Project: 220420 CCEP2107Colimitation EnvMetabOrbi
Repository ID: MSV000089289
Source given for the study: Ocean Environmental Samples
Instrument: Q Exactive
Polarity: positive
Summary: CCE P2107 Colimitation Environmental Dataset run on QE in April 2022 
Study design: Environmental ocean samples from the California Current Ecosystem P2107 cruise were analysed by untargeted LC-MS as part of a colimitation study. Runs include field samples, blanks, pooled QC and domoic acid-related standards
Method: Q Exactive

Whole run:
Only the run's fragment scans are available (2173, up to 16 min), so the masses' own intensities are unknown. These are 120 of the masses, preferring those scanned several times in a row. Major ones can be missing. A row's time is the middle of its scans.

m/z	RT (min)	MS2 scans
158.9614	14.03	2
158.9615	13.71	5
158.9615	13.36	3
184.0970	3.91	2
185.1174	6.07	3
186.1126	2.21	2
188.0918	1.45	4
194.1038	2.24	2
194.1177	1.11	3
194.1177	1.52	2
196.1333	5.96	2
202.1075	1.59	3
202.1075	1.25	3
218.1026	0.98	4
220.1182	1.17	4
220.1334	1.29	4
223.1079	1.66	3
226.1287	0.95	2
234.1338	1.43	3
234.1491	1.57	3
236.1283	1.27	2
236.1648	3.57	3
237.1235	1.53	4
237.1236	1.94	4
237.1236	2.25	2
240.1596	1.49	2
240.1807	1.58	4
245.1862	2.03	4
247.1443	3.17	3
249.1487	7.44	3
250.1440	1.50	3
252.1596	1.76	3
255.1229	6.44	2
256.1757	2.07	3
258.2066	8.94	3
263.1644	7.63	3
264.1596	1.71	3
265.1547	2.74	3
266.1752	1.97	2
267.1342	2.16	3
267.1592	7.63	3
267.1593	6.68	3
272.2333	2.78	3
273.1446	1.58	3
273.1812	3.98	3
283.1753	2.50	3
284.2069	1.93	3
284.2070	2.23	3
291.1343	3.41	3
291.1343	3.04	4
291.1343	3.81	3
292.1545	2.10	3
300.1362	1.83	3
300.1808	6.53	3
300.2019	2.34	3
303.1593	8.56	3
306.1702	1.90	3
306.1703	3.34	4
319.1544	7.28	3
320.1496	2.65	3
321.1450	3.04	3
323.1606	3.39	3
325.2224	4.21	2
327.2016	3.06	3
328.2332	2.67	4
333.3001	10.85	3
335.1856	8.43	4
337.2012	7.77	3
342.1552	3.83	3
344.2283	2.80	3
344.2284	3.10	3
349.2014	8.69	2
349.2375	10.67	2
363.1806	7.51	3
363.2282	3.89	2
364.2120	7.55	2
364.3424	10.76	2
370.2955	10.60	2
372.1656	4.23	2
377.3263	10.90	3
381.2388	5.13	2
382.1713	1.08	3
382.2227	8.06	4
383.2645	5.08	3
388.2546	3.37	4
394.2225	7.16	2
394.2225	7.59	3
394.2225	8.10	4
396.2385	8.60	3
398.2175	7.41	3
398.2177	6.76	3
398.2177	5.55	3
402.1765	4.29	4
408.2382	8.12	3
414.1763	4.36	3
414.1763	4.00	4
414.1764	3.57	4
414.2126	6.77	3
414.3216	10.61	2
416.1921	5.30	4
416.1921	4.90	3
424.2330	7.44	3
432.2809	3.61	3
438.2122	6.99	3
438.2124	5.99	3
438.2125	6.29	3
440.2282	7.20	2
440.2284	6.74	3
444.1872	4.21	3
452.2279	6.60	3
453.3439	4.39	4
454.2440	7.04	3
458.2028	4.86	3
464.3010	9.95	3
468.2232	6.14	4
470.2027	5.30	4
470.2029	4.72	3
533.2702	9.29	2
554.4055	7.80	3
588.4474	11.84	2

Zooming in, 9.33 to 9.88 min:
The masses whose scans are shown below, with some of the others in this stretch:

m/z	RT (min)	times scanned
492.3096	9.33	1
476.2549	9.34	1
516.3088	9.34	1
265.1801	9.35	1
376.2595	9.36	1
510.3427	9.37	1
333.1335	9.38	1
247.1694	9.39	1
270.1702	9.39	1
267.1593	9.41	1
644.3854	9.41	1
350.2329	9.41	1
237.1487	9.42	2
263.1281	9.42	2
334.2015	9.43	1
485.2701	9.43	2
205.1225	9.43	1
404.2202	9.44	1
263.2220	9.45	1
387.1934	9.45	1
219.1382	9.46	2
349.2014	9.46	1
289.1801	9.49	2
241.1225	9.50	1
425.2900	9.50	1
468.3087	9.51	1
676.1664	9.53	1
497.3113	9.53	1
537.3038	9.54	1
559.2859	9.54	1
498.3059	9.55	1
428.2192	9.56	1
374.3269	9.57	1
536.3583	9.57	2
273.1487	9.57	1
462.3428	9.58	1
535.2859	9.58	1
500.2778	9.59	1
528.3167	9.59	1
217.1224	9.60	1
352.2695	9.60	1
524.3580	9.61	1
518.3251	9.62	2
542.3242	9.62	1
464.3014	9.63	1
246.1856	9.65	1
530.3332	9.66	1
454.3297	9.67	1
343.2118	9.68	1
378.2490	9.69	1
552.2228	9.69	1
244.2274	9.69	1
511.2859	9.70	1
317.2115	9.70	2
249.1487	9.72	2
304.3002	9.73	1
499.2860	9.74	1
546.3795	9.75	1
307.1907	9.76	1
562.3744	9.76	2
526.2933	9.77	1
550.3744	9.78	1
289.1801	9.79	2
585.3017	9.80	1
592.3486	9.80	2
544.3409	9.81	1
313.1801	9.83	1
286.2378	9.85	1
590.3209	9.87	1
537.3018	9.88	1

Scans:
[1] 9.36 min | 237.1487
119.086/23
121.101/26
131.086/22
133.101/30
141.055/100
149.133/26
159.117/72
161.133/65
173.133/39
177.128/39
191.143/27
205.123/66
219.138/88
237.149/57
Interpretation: Peaks explained: 219.138 C14H19O2+, 159.117 C12H15+, 141.055 C7H9O3+. Likely formula C14H20O3 ([M+H]+, ion C14H21O3+).

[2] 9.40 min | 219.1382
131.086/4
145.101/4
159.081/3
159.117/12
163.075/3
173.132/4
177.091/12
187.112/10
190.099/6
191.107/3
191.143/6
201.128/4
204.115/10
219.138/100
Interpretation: Fragment formulas: 201.128 C14H17O+, 191.143 C13H19O+, 187.112 C13H15O+, 177.091 C11H13O2+, 159.117 C12H15+, 145.101 C11H13+. Ion formula C14H19O2+; adduct and structure open.

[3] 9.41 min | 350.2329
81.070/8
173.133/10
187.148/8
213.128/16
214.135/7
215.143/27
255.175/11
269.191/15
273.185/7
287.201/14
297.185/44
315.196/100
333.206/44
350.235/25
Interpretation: Likely formula C20H28O4 ([M+NH4]+, ion C20H32NO4+).

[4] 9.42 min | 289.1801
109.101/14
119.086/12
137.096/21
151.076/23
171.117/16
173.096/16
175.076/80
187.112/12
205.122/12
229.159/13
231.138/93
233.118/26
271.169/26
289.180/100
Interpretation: Ion formula C18H25O3+; adduct and structure open. Class: Prenol lipids.

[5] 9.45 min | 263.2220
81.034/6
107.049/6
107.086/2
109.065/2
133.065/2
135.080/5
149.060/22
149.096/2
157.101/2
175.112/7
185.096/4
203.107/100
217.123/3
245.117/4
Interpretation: Ion formula C14H31O4+; adduct and structure open. This scan alone may not settle the call. Some main peaks are unassigned, so the spectrum may be mixed.

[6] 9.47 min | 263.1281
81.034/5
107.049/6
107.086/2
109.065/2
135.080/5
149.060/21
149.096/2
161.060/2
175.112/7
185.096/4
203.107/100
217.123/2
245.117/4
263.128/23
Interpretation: Ion formula C15H19O4+; adduct and structure open.

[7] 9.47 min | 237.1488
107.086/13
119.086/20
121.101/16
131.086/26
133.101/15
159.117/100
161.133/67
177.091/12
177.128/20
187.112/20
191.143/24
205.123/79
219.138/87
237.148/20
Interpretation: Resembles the [M+H]+ spectrum of Methyl jasmonate (CCC=CCC1C(=O)CCC1CC(=O)OC, m/z 225.1485); the precursor differs by +C. 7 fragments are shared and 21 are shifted. That gives C14H20O3 ([M+H]+). The formula is firmer than the structure.

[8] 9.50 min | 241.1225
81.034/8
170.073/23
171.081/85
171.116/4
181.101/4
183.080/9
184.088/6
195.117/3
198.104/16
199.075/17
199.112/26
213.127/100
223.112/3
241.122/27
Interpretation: Fragment formulas: 213.127 C15H17O+, 171.081 C12H11O+. Ion formula C16H17O2+; adduct and structure open.

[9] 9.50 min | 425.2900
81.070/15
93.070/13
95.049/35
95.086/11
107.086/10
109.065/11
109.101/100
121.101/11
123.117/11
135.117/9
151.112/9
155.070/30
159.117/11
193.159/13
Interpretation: Ion formula C24H41O6+; adduct and structure open.

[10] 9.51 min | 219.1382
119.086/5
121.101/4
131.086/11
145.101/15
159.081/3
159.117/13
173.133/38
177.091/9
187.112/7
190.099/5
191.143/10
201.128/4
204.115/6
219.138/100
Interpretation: Ion formula C14H19O2+; adduct and structure open.

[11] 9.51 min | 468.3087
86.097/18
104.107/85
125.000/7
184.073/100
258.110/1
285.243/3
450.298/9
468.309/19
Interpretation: [M+H]+ of LPC 14:0, C22H46NO7P (rule-based lipid annotation).

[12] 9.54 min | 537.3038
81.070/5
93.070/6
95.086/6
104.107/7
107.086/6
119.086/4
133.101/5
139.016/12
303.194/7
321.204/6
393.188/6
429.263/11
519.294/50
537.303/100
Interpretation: Fragments: 519.294 C27H44NaO8+, 429.263 C26H37O5+, 303.194 C17H28NaO3+, 93.070 C7H9+. Likely formula C27H46O9 ([M+Na]+, ion C27H46NaO9+).

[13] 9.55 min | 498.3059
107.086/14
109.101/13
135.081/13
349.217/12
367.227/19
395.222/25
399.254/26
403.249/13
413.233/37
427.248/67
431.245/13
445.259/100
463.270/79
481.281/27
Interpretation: Likely formula C26H40O8 ([M+NH4]+, ion C26H44NO8+).

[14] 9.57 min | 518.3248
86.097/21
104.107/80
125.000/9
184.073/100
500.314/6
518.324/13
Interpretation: Lipid: LPC 18:3 (C26H48NO7P, [M+H]+).

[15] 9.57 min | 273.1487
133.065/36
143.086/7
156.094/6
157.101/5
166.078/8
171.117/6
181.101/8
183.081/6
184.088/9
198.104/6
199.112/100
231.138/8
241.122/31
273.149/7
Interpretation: Fragments: 199.112 C14H15O+, 133.065 C9H9O+. Ion formula C17H21O3+; adduct and structure open.

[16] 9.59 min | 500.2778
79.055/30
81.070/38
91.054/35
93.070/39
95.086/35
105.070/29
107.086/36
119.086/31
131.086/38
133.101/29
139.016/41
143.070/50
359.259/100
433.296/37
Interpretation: Peaks explained: 359.259 C23H35O3+, 143.070 C7H11O3+, 139.016 C3H8O4P+. Level 3: LPE 20:5 | C25H42NO7P | [M+H]+.

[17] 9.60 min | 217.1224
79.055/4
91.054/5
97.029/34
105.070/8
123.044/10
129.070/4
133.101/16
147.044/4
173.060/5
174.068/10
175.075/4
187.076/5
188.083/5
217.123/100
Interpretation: Ion formula C14H17O2+; adduct and structure open.

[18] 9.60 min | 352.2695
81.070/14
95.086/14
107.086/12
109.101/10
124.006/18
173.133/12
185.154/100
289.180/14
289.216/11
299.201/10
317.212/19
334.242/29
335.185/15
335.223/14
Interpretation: Assigned product ions: 185.154 C11H21O2+, 95.086 C7H11+. Ion formula C17H38NO6+; adduct and structure open. Class: Fatty Acyls.

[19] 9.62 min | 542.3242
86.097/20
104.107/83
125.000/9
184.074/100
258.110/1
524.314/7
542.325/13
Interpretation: Fragments: 184.074 C5H15NO4P+, 125.000 C2H6O4P+, 104.107 C5H14NO+, 86.097 C5H12N+. [M+H]+ of LPC 20:5, C28H48NO7P (rule-based lipid annotation).

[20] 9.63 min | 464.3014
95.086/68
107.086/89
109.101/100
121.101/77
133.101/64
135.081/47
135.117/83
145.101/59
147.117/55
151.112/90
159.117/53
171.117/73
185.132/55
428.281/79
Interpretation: Ion formula C26H42NO6+; adduct and structure open.

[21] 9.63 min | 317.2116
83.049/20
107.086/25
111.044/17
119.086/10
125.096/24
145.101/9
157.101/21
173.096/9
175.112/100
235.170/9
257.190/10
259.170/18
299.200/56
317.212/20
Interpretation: Peaks explained: 299.200 C20H27O2+, 175.112 C12H15O+. Ion formula C20H29O3+; adduct and structure open.

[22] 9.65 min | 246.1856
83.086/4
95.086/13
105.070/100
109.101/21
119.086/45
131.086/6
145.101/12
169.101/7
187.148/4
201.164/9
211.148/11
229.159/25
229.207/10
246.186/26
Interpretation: Ion formula C16H24NO+; adduct and structure open.

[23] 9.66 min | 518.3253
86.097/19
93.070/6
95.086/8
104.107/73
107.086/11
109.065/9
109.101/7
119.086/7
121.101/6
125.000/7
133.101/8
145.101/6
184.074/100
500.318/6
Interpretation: lysophosphatidylcholine; LPC 18:3; C26H48NO7P; [M+H]+.

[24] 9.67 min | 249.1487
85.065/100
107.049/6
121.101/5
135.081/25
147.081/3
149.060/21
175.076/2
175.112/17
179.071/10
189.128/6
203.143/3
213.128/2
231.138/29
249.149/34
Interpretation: Fragments: 231.138 C15H19O2+, 85.065 C5H9O+. Ion formula C15H21O3+; adduct and structure open.

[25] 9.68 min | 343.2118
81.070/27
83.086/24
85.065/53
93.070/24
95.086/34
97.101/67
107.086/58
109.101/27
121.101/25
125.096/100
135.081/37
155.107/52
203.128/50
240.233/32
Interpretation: Tentative composition C18H31O6+.

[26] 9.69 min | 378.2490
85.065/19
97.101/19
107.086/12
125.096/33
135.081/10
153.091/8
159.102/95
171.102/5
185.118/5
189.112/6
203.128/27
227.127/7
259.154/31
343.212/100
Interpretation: Likely formula C18H32O7 ([M+NH4]+, ion C18H36NO7+).

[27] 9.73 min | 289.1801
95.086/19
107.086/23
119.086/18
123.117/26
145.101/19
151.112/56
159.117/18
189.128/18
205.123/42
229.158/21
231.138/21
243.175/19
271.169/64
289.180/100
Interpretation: Ion formula C18H25O3+; adduct and structure open.

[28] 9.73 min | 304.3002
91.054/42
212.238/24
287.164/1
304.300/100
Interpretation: Ion formula C21H38N+; adduct and structure open.

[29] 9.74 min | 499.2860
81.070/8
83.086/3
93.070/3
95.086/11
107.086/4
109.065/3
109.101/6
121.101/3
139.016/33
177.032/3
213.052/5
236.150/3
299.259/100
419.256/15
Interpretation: Small ions: 109.101 C8H13+, 95.086 C7H11+, 81.070 C6H9+. No formula scored well. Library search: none.

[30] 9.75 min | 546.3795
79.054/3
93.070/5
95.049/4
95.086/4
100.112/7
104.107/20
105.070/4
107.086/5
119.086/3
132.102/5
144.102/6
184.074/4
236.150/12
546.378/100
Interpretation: Assigned product ions: 236.150 C10H22NO5+, 144.102 C7H14NO2+, 100.112 C6H14N+. Fragments are those of a lyso-DGTS or lyso-DGTA betaine lipid. Mass fits LDGTS 22:6, C32H51NO6, as [M+H]+.

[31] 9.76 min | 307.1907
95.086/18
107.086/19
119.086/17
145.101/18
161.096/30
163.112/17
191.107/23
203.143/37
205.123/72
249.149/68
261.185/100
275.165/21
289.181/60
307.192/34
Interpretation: Level 3: related to the [M+H-H2O]+ ion of artemisinin, CC1CCC2C(C)C(=O)OC3OC4(C)CCC1C32OO4, with +C3H6 (+42.0470 Da). (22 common, 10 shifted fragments) That gives C18H27O4+. The scaffold is a hypothesis.

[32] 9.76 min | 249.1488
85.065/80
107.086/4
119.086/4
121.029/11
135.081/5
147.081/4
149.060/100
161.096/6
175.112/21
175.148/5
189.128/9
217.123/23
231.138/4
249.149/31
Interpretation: Peaks explained: 149.060 C9H9O2+, 85.065 C5H9O+. Ion formula C15H21O3+; adduct and structure open.

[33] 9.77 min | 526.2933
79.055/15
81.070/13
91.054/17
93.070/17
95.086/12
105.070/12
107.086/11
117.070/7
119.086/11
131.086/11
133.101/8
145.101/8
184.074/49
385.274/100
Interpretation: Ion formula C27H45NO7P+; adduct and structure open.

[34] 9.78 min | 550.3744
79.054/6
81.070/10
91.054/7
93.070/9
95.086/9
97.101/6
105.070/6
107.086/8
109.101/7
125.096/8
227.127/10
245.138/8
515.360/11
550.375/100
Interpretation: Tentative composition C31H52NO7+.

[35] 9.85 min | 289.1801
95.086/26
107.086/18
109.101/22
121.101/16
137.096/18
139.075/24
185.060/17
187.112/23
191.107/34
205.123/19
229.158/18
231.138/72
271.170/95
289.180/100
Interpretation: Ion formula C18H25O3+; adduct and structure open.

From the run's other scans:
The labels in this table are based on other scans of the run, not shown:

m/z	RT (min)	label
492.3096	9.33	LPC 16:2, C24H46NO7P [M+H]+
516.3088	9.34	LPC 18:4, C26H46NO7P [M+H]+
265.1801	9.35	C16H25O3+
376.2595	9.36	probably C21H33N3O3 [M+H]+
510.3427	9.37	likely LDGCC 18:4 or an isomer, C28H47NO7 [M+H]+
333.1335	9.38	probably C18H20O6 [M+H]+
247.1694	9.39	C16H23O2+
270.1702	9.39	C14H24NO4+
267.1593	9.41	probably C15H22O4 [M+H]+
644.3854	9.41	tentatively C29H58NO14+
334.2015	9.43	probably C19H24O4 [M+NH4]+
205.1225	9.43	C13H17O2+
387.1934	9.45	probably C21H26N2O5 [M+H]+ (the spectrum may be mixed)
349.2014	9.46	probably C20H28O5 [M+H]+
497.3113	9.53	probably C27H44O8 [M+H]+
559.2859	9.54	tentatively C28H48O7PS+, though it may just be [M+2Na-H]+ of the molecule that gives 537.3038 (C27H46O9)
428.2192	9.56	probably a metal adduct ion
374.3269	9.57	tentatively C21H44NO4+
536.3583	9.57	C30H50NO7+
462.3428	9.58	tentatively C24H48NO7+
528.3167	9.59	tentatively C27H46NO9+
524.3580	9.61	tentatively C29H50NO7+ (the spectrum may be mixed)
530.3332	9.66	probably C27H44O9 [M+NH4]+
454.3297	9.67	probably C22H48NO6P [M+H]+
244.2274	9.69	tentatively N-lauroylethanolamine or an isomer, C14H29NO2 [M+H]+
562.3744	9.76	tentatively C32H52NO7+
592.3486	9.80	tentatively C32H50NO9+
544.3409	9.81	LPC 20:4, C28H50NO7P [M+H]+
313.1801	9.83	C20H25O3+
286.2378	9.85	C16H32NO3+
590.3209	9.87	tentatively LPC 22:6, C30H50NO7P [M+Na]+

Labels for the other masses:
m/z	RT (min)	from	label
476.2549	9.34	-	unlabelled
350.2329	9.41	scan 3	probably C20H28O4 [M+NH4]+
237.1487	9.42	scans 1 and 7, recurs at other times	probably C14H20O3 [M+H]+ (perhaps background, or a peak's tail)
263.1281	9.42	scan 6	C15H19O4+
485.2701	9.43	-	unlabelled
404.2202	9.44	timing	probably [M+NH4]+ of the molecule that gives 387.1934 (C21H26N2O5)
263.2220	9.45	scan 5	probably C14H31O4+ (the spectrum may be mixed)
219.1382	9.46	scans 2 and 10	C14H19O2+
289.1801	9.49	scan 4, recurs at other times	C18H25O3+ (perhaps background, or a peak's tail)
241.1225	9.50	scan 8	C16H17O2+
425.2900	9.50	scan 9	C24H41O6+
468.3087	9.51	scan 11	LPC 14:0, C22H46NO7P [M+H]+
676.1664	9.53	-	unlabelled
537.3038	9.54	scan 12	probably C27H46O9 [M+Na]+
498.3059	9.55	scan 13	probably C26H40O8 [M+NH4]+
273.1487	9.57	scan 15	C17H21O3+
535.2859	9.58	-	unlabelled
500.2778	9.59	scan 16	LPE 20:5, C25H42NO7P [M+H]+
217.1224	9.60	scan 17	C14H17O2+
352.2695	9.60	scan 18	C17H38NO6+
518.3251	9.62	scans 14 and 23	LPC 18:3, C26H48NO7P [M+H]+
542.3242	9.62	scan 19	LPC 20:5, C28H48NO7P [M+H]+
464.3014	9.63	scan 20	C26H42NO6+
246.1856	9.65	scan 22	C16H24NO+
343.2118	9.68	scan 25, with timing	probably [M+H-H2O]+ of the molecule that gives 378.2490 (C18H32O7)
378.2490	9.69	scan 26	probably C18H32O7 [M+NH4]+
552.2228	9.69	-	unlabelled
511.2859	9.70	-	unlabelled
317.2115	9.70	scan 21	C20H29O3+
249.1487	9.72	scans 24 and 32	C15H21O3+
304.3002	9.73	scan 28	C21H38N+
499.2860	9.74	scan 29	unlabelled
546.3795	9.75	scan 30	LDGTS 22:6, C32H51NO6 [M+H]+
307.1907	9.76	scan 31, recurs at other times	C18H27O4+ (perhaps background, or a peak's tail)
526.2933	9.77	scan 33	C27H45NO7P+
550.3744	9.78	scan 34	tentatively C31H52NO7+
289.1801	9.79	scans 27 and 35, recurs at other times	C18H25O3+ (perhaps background, or a peak's tail)
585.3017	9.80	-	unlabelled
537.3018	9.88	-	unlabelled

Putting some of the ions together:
- At 9.45 min, 2 masses probably come from one molecule, C21H26N2O5: 387.1934 [M+H]+ and 404.2202 [M+NH4]+.
- At 9.69 min, 2 masses probably come from one molecule, C18H32O7: 378.2490 [M+NH4]+ and 343.2118 [M+H-H2O]+.